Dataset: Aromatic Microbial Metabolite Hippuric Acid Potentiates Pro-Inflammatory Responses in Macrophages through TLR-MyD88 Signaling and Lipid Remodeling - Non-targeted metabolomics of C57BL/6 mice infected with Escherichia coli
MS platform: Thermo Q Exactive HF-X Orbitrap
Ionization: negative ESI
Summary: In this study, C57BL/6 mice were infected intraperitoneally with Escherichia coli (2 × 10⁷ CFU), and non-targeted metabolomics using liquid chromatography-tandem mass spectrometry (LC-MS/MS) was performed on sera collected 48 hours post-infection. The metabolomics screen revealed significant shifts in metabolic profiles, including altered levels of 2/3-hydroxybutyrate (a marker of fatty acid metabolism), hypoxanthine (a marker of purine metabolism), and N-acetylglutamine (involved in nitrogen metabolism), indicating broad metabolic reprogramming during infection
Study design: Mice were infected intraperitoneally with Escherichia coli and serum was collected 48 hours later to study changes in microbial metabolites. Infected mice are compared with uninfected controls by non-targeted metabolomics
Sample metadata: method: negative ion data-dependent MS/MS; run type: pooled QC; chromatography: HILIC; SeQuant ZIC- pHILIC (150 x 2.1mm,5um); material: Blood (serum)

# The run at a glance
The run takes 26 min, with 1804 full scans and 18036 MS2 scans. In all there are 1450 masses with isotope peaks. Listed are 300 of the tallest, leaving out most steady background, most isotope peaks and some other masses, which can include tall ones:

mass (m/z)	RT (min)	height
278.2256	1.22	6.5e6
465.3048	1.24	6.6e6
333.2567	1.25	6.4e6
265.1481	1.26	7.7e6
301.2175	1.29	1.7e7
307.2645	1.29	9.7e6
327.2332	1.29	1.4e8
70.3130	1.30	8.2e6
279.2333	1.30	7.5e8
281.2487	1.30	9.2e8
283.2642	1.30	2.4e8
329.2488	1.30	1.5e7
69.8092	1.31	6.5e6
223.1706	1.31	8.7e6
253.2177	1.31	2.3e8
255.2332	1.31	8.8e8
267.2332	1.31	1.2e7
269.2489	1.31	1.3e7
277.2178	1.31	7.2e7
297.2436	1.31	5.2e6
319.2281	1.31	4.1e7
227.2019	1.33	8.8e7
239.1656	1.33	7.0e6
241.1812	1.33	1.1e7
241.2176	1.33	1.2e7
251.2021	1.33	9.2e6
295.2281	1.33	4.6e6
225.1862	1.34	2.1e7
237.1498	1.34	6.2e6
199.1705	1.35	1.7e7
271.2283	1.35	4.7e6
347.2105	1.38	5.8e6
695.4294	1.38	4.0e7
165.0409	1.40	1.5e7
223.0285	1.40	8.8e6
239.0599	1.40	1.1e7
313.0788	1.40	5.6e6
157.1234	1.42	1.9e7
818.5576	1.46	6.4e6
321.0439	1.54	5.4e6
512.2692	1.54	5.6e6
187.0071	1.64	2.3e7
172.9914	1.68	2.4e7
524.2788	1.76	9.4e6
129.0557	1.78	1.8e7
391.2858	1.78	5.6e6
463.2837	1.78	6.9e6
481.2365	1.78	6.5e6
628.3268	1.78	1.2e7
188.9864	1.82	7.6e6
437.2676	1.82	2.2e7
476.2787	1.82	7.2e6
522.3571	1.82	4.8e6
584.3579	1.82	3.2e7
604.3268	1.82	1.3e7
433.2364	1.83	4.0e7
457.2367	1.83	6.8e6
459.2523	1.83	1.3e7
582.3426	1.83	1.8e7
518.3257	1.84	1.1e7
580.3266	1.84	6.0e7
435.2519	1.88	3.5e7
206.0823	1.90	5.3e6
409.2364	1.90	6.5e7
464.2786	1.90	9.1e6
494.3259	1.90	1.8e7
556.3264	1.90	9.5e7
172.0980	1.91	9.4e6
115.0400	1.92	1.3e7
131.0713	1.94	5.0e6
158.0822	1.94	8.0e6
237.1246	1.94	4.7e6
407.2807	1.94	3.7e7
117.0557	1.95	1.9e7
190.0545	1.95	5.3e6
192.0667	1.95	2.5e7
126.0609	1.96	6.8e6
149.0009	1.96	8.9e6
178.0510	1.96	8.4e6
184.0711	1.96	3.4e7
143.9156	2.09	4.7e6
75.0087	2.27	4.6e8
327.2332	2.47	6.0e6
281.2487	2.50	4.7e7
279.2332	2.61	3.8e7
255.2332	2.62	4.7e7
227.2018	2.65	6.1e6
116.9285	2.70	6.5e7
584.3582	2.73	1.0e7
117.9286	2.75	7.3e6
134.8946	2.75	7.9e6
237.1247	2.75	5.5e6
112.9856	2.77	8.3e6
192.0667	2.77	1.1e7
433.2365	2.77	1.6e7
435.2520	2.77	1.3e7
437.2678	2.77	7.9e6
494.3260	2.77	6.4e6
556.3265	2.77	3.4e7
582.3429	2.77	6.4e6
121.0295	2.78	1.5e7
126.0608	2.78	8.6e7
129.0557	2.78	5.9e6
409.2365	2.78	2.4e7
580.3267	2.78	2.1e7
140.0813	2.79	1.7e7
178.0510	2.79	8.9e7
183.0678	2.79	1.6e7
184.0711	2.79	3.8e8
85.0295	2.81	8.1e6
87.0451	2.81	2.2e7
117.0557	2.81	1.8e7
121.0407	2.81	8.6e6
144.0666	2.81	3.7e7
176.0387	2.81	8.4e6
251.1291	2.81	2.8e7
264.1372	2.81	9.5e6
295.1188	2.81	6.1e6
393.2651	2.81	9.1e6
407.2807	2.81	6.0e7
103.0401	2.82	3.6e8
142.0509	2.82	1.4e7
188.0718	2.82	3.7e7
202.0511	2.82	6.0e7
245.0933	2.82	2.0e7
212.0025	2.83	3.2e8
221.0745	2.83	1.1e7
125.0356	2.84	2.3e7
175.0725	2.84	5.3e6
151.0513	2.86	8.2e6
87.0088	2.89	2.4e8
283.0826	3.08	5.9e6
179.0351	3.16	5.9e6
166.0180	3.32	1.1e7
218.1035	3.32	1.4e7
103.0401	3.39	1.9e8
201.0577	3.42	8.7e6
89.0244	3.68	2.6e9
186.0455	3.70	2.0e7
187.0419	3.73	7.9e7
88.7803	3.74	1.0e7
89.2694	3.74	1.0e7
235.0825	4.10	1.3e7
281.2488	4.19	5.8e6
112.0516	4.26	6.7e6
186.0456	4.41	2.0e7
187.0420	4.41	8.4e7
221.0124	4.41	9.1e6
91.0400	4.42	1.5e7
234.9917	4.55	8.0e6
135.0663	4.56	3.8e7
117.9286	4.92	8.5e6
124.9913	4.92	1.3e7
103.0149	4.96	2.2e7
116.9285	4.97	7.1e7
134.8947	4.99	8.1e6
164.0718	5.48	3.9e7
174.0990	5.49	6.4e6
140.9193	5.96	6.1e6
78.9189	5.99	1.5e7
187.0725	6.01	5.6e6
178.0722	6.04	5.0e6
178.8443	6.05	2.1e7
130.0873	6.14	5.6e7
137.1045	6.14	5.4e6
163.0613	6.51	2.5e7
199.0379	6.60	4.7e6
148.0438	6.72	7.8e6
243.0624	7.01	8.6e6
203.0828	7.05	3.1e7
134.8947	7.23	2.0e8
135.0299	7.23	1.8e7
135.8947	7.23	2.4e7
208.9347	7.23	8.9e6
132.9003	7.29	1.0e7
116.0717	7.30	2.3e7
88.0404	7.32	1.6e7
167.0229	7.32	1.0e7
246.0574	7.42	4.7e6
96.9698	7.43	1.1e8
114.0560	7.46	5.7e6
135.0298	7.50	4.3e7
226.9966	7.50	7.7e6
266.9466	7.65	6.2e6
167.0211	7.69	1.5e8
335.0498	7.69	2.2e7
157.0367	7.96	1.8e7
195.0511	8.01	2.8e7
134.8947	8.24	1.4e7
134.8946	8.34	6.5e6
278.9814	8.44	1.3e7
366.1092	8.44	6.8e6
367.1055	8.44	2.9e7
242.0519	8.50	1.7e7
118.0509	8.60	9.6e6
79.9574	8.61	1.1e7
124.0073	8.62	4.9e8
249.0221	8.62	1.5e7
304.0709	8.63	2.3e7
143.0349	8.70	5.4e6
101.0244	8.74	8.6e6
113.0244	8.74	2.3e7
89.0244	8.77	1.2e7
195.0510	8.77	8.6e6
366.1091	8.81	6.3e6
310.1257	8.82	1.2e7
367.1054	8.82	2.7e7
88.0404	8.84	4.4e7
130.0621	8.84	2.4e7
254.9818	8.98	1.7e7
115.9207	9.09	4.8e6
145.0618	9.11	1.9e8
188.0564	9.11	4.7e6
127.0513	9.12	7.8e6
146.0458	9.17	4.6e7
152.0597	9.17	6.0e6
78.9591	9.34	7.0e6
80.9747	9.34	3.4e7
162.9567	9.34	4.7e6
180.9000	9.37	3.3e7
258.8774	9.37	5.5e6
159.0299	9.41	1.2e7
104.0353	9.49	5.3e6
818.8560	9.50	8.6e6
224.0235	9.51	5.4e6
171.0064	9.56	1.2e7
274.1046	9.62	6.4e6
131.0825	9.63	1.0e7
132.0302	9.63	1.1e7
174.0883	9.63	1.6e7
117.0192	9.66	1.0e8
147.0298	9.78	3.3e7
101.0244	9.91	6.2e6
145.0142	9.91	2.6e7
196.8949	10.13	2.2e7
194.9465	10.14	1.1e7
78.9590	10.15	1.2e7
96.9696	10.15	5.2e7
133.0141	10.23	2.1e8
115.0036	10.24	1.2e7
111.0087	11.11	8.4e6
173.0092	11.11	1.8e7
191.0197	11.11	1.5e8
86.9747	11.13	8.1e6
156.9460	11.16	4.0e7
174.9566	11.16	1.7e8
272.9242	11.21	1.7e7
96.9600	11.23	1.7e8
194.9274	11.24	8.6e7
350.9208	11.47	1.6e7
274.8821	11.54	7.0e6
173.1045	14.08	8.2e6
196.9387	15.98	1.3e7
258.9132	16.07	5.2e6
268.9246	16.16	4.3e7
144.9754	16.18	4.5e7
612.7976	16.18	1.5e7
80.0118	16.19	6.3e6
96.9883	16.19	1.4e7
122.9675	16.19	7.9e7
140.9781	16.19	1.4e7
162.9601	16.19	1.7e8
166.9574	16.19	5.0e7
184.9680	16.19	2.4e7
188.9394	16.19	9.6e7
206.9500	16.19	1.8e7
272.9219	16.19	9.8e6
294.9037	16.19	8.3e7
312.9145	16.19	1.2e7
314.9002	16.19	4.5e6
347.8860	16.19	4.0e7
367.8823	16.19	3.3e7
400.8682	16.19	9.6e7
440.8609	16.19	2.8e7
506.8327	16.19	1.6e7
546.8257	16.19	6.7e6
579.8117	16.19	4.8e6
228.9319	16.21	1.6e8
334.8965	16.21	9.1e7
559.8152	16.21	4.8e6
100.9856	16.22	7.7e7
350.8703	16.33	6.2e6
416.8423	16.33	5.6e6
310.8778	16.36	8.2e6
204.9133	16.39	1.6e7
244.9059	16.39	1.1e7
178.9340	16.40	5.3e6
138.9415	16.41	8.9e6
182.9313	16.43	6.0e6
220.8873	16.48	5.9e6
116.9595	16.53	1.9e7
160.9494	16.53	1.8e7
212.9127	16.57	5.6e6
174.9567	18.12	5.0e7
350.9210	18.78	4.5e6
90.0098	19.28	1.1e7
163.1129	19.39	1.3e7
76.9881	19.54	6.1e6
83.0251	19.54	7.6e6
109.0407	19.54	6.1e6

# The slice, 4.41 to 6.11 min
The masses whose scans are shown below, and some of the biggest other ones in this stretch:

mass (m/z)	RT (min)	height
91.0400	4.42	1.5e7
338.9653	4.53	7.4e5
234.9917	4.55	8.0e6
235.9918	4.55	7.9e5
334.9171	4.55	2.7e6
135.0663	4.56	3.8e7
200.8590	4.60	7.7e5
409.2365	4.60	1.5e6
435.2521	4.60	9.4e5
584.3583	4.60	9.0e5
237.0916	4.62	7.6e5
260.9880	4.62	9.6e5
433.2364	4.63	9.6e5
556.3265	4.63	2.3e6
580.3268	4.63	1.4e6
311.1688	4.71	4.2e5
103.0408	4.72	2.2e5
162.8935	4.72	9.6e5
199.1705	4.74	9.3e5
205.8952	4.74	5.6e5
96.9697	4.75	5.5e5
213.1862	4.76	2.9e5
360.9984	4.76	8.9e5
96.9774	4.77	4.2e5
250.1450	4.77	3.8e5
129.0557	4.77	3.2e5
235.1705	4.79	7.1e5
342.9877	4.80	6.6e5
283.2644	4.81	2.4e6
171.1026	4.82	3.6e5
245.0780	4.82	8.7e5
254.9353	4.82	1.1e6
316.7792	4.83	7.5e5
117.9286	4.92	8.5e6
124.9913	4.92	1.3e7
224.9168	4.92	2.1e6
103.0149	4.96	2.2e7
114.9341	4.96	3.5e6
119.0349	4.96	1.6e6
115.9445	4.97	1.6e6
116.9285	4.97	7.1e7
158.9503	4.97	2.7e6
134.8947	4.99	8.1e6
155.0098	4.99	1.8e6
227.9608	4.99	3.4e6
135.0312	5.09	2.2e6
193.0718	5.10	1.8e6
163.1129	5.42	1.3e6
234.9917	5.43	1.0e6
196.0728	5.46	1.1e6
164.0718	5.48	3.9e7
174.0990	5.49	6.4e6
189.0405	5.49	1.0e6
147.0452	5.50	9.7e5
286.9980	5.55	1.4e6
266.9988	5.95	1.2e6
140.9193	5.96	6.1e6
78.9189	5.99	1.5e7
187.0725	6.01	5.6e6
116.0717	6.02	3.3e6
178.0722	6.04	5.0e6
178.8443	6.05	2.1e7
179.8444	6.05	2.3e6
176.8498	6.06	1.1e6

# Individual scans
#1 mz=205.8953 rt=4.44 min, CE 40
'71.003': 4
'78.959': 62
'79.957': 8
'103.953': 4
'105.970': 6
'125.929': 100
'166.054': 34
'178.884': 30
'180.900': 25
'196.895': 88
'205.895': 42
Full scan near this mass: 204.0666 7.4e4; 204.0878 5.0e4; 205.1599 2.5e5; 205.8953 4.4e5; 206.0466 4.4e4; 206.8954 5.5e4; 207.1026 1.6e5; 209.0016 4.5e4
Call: Likely inorganic or metal-containing ion.

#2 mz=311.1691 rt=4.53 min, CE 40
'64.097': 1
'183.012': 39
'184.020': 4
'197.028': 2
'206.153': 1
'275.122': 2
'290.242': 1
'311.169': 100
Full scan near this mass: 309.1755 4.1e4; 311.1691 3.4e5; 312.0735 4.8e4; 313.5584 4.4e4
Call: Ion C17H27O3S-, likely [M-H]- of C17H28O3S; structure open.
Structure candidates for C17H28O3S [M-H]-, most likely first:
4-undecan-3-ylbenzenesulfonic acid, CCCCCCCCC(CC)c1ccc(S(=O)(=O)O)cc1, p=13%
4-undecan-6-ylbenzenesulfonic acid, CCCCCC(CCCCC)c1ccc(S(=O)(=O)O)cc1, p=11%
C11-LAS, CCCCCCC(CCCC)c1ccc(S(=O)(=O)O)cc1, p=7%
4-undecan-2-ylbenzenesulfonic acid, CCCCCCCCCC(C)c1ccc(S(=O)(=O)O)cc1, p=7%
none of these, p=62%
Peaks:
183.012: C8H7O3S-
184.020: C8H8O3S-•
197.028: C9H9O3S-
311.169: C17H27O3S- precursor

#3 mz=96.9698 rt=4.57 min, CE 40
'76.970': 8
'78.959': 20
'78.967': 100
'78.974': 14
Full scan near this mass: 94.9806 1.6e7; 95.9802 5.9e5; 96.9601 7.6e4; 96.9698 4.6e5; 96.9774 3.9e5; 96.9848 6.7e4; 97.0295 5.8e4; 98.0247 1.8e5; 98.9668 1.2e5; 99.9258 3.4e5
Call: Likely inorganic or metal-containing ion. The spectrum may be mixed.

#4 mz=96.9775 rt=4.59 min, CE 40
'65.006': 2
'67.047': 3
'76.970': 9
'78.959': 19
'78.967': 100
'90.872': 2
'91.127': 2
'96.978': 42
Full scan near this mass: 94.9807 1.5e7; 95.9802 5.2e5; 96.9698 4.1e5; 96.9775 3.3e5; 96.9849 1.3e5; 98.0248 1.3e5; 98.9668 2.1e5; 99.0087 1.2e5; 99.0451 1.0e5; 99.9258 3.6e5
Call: Likely inorganic or metal-containing ion. The spectrum may be mixed.

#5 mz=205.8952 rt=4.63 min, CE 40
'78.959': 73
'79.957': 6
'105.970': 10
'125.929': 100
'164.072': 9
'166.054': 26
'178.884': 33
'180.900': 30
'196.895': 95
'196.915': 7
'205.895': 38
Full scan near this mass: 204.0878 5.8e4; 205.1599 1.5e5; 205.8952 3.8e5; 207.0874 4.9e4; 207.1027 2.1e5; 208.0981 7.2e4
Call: Likely inorganic or metal-containing ion.

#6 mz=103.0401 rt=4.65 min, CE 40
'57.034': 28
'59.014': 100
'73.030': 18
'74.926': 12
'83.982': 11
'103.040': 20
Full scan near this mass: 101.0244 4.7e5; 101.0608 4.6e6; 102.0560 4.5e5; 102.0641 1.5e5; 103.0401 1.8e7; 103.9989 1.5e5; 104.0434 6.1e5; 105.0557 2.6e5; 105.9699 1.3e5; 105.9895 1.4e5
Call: Composition C4H7O3-; not identified further. Class: Organooxygen compounds.
Peaks:
57.034: C3H5O- loss of CH2O2
59.014: C2H3O2- loss of C2H4O
73.030: C3H5O2- loss of CH2O
103.040: C4H7O3- precursor

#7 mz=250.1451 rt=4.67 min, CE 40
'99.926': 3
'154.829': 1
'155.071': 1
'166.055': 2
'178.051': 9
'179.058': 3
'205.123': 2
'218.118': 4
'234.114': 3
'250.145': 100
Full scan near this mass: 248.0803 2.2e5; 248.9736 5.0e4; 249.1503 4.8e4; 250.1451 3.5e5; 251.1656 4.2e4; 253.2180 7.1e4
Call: Ion C14H20NO3-, likely [M-H]- of C14H21NO3; structure open.
Peaks:
155.071: C8H11O3- loss of C6H9N
178.051: C9H8NO3- loss of C5H12
179.058: C9H9NO3-•
205.123: C13H17O2- loss of CH3NO
218.118: C13H16NO2- loss of CH4O
234.114: C13H16NO3- loss of CH4
250.145: C14H20NO3- precursor

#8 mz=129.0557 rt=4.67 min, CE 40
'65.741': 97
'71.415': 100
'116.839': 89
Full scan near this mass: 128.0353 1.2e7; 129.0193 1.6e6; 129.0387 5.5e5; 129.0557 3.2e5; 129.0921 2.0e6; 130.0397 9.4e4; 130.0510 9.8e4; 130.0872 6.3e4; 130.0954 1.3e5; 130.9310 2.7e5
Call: Ion formula probably C6H9O3-. Another ion of the same compound would help confirm this. The spectrum may be mixed.

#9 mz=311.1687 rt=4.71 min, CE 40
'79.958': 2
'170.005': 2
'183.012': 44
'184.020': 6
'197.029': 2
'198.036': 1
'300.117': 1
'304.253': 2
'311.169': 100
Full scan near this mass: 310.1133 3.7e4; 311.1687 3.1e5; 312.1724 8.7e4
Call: Ion C17H27O3S-, likely [M-H]- of C17H28O3S; structure open. Class: Benzene and substituted derivatives.
Structure candidates for C17H28O3S [M-H]-, most likely first:
4-undecan-3-ylbenzenesulfonic acid, CCCCCCCCC(CC)c1ccc(S(=O)(=O)O)cc1, p=13%
4-undecan-6-ylbenzenesulfonic acid, CCCCCC(CCCCC)c1ccc(S(=O)(=O)O)cc1, p=11%
C11-LAS, CCCCCCC(CCCC)c1ccc(S(=O)(=O)O)cc1, p=7%
4-undecan-2-ylbenzenesulfonic acid, CCCCCCCCCC(C)c1ccc(S(=O)(=O)O)cc1, p=7%
none of these, p=62%
Peaks:
183.012: C8H7O3S-
184.020: C8H8O3S-•
311.169: C17H27O3S- precursor

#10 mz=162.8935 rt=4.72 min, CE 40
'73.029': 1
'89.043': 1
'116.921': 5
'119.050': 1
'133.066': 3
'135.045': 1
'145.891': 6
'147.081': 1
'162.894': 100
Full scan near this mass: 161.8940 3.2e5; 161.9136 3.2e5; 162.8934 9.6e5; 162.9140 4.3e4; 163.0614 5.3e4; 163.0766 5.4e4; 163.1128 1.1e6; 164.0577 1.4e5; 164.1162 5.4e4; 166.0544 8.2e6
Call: No annotation. The spectrum may be mixed.

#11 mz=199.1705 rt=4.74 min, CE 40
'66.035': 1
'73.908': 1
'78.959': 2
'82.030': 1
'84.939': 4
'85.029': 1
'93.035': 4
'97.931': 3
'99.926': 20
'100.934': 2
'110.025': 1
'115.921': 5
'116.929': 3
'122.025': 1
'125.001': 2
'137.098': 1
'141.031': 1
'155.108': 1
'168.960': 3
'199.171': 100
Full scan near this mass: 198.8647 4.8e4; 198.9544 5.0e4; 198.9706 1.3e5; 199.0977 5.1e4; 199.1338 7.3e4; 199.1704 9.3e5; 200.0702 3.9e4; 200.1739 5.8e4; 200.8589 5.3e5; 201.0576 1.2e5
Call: Composition C12H23O2-; not identified further.

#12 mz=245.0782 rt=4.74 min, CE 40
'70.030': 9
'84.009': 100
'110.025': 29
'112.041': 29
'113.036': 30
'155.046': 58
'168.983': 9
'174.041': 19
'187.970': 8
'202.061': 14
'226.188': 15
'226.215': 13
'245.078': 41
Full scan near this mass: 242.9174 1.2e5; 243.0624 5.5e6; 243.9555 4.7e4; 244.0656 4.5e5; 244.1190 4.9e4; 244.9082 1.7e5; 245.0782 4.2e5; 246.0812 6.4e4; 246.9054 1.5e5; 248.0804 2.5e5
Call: C9H14N2O6, [M-H]-: 5,6-Dihydrouridine or an isomer (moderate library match). O=C1CCN(C2OC(CO)C(O)C2O)C(=O)N1.
Peaks:
84.009: C3H2NO2-
110.025: C5H4NO2-
112.041: C5H6NO2-
113.036: C4H5N2O2-
155.046: C6H7N2O3- loss of C3H6O3
174.041: C6H8NO5- loss of C3H5NO
245.078: C9H13N2O6- precursor

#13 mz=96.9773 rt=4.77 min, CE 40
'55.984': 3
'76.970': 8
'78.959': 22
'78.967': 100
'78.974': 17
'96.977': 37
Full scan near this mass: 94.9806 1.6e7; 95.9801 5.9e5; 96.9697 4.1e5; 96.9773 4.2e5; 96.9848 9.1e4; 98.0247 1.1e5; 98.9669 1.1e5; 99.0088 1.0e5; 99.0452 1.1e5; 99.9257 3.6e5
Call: Likely inorganic or metal-containing ion. The spectrum may be mixed.

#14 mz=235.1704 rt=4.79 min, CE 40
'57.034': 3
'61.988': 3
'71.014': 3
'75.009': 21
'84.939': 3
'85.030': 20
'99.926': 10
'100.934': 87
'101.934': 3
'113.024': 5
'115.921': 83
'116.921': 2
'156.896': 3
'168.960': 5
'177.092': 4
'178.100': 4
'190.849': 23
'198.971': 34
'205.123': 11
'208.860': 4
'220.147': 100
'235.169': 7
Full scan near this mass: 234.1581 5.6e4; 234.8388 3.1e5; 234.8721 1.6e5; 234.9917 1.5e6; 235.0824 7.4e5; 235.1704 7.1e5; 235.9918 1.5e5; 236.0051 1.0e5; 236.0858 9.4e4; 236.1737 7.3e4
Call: Ion C15H23O2-, likely [M-H]- of C15H24O2; structure open. Much of the strong signal is not assigned to this ion. The spectrum may be mixed.

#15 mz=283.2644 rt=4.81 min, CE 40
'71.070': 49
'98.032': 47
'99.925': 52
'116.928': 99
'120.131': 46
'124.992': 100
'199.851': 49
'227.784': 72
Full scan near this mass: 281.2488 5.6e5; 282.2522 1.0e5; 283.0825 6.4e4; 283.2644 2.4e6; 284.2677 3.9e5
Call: Ion formula probably C18H35O2-. Much of the strong signal is not assigned to this ion.

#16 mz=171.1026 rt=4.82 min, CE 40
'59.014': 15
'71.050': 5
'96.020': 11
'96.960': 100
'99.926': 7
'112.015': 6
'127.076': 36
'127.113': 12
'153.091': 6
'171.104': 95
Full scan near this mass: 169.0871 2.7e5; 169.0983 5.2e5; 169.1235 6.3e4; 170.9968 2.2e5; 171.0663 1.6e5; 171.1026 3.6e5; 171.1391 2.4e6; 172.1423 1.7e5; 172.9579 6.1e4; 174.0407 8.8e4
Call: Ion formula probably C9H15O3-. May be an in-source fragment. The spectrum may be mixed.

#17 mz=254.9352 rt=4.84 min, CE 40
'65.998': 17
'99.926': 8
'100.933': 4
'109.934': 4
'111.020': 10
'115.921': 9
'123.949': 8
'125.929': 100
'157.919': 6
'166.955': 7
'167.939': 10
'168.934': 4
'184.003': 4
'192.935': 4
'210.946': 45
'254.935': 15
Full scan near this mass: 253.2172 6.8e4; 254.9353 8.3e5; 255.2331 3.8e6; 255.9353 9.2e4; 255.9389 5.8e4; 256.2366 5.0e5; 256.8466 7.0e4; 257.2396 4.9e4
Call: Likely inorganic or metal-containing ion. The spectrum may be mixed.

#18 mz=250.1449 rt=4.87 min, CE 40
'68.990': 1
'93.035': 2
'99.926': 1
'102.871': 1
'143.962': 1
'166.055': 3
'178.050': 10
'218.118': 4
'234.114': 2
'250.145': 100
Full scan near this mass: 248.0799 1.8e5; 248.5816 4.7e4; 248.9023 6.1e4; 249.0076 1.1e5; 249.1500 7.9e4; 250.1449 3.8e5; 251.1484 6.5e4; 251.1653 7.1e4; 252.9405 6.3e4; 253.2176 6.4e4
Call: Ion C14H20NO3-, likely [M-H]- of C14H21NO3; structure open.
Peaks:
93.035: C6H5O-
178.050: C9H8NO3- loss of C5H12
218.118: C13H16NO2- loss of CH4O
234.114: C13H16NO3- loss of CH4
250.145: C14H20NO3- precursor

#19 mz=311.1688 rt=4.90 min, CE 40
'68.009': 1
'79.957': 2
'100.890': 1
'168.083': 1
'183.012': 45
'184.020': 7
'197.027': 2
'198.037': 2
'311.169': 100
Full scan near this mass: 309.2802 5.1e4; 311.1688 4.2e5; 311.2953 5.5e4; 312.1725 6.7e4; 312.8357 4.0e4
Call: Ion C17H27O3S-, likely [M-H]- of C17H28O3S; structure open.
Structure candidates for C17H28O3S [M-H]-, most likely first:
4-undecan-3-ylbenzenesulfonic acid, CCCCCCCCC(CC)c1ccc(S(=O)(=O)O)cc1, p=13%
4-undecan-6-ylbenzenesulfonic acid, CCCCCC(CCCCC)c1ccc(S(=O)(=O)O)cc1, p=11%
C11-LAS, CCCCCCC(CCCC)c1ccc(S(=O)(=O)O)cc1, p=7%
4-undecan-2-ylbenzenesulfonic acid, CCCCCCCCCC(C)c1ccc(S(=O)(=O)O)cc1, p=7%
none of these, p=62%
Peaks:
183.012: C8H7O3S-
184.020: C8H8O3S-•
197.027: C9H9O3S-
311.169: C17H27O3S- precursor

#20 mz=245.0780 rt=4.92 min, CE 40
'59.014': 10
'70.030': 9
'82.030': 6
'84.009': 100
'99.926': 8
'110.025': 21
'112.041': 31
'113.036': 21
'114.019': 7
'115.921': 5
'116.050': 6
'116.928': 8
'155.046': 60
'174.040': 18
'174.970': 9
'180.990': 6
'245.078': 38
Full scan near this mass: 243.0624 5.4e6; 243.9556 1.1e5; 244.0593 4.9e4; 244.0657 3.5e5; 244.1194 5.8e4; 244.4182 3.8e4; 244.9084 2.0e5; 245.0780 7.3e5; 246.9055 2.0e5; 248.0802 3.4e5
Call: C9H14N2O6, [M-H]-: 5,6-Dihydrouridine or an isomer (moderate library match). O=C1CCN(C2OC(CO)C(O)C2O)C(=O)N1.
Peaks:
84.009: C3H2NO2-
110.025: C5H4NO2-
112.041: C5H6NO2-
113.036: C4H5N2O2-
155.046: C6H7N2O3- loss of C3H6O3
174.040: C6H8NO5- loss of C3H5NO
245.078: C9H13N2O6- precursor

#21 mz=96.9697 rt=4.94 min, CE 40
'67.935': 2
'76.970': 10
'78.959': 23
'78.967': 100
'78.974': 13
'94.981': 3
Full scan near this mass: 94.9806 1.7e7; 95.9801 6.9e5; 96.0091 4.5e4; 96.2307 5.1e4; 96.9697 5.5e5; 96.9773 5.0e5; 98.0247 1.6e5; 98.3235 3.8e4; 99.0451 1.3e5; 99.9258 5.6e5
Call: Likely inorganic or metal-containing ion. The spectrum may be mixed.

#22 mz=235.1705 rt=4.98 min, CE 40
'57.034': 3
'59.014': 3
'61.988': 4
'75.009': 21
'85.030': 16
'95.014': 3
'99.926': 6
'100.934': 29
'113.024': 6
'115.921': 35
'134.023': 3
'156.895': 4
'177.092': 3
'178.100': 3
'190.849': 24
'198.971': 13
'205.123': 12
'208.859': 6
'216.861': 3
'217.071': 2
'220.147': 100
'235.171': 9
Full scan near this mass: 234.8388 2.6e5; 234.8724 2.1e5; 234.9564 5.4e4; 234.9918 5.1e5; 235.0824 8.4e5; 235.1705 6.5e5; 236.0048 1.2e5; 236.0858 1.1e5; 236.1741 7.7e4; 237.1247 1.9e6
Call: Ion C15H23O2-, likely [M-H]- of C15H24O2; structure open.
Structure candidates for C15H24O2 [M-H]-, most likely first:
2,6-di-tert-butyl-4-methoxyphenol, COc1cc(C(C)(C)C)c(O)c(C(C)(C)C)c1, p=19%
2,5-Di-tert-butyl-4-methoxyphenol, COc1cc(C(C)(C)C)c(O)cc1C(C)(C)C, p=11%
3,5-ditert-butyl-4-methoxyphenol, COc1c(C(C)(C)C)cc(O)cc1C(C)(C)C, p=5%
none of these, p=65%
Peaks:
85.030: C4H5O2-
205.123: C13H17O2- loss of C2H6
220.147: C14H20O2-•
235.171: C15H23O2- precursor

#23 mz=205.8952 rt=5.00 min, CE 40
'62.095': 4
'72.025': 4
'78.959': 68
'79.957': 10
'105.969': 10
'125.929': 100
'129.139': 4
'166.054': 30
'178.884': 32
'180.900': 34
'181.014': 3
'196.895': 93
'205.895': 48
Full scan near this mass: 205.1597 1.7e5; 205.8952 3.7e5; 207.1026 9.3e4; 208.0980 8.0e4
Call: Likely inorganic or metal-containing ion.

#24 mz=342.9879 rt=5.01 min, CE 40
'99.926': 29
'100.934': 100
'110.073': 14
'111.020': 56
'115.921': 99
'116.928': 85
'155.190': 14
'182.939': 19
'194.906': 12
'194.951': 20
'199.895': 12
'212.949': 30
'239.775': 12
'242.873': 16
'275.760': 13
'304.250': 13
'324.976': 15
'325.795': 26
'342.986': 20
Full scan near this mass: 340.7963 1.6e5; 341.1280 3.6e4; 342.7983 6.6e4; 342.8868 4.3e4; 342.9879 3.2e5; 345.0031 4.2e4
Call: Likely inorganic or metal-containing ion.

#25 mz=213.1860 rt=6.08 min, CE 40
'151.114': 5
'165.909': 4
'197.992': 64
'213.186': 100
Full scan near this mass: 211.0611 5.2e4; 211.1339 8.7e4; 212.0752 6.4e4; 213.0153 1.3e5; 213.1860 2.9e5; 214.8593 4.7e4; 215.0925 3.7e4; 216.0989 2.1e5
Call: Ion formula probably C13H25O2-.

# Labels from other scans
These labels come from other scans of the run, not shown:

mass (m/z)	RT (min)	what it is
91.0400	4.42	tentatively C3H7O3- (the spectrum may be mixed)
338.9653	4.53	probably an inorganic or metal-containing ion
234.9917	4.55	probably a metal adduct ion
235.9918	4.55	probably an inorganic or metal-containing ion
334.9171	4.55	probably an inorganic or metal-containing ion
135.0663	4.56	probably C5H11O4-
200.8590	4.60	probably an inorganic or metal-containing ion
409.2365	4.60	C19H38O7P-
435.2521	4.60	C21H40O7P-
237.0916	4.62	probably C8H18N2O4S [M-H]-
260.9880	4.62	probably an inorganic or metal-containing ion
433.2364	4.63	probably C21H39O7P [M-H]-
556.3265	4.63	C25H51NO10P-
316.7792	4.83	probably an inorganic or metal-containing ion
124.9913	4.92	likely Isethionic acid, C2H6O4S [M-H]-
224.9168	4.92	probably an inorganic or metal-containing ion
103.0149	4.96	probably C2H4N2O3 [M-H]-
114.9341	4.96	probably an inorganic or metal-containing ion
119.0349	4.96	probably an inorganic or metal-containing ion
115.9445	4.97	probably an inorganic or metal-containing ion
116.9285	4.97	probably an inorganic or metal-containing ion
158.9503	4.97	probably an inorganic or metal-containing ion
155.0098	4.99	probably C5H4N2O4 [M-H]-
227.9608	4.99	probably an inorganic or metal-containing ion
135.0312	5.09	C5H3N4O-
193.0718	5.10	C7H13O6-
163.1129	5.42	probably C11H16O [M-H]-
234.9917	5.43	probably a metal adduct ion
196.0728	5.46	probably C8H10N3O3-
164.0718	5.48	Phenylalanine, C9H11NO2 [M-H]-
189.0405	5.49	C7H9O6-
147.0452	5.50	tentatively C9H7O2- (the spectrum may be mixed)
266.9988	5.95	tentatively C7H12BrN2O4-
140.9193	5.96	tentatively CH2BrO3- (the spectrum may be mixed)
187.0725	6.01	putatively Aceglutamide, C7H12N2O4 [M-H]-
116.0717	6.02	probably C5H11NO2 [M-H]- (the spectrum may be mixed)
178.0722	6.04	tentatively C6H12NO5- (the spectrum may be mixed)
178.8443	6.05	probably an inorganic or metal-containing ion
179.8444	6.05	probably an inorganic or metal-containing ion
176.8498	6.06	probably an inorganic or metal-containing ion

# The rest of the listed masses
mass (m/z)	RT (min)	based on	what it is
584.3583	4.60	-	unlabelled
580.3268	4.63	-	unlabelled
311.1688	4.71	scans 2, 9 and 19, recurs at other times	probably C17H28O3S [M-H]- (perhaps background, or a peak's tail)
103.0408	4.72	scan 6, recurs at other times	C4H7O3- (perhaps background, or a peak's tail)
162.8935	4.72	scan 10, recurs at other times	unlabelled (perhaps background, or a peak's tail)
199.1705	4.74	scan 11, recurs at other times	probably C12H23O2- (perhaps background, or a peak's tail)
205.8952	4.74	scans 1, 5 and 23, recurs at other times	probably an inorganic or metal-containing ion (perhaps background, or a peak's tail)
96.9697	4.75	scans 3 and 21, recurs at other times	probably an inorganic or metal-containing ion (perhaps background, or a peak's tail)
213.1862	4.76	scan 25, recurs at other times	tentatively C13H25O2- (perhaps background, or a peak's tail)
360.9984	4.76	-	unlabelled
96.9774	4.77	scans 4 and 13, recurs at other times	probably an inorganic or metal-containing ion (perhaps background, or a peak's tail)
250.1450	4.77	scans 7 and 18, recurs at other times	probably C14H21NO3 [M-H]- (perhaps background, or a peak's tail)
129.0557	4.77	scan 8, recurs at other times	tentatively C6H9O3- (the spectrum may be mixed) (perhaps background, or a peak's tail)
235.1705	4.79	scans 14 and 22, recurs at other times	probably C15H24O2 [M-H]- (the spectrum may be mixed) (perhaps background, or a peak's tail)
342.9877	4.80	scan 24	probably an inorganic or metal-containing ion
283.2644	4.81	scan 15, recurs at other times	tentatively C18H35O2- (the spectrum may be mixed) (perhaps background, or a peak's tail)
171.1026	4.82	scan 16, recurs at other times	tentatively C9H15O3- (the spectrum may be mixed) (perhaps background, or a peak's tail)
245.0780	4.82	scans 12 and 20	tentatively 5,6-Dihydrouridine or an isomer, C9H14N2O6 [M-H]-
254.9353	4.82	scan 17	probably an inorganic or metal-containing ion
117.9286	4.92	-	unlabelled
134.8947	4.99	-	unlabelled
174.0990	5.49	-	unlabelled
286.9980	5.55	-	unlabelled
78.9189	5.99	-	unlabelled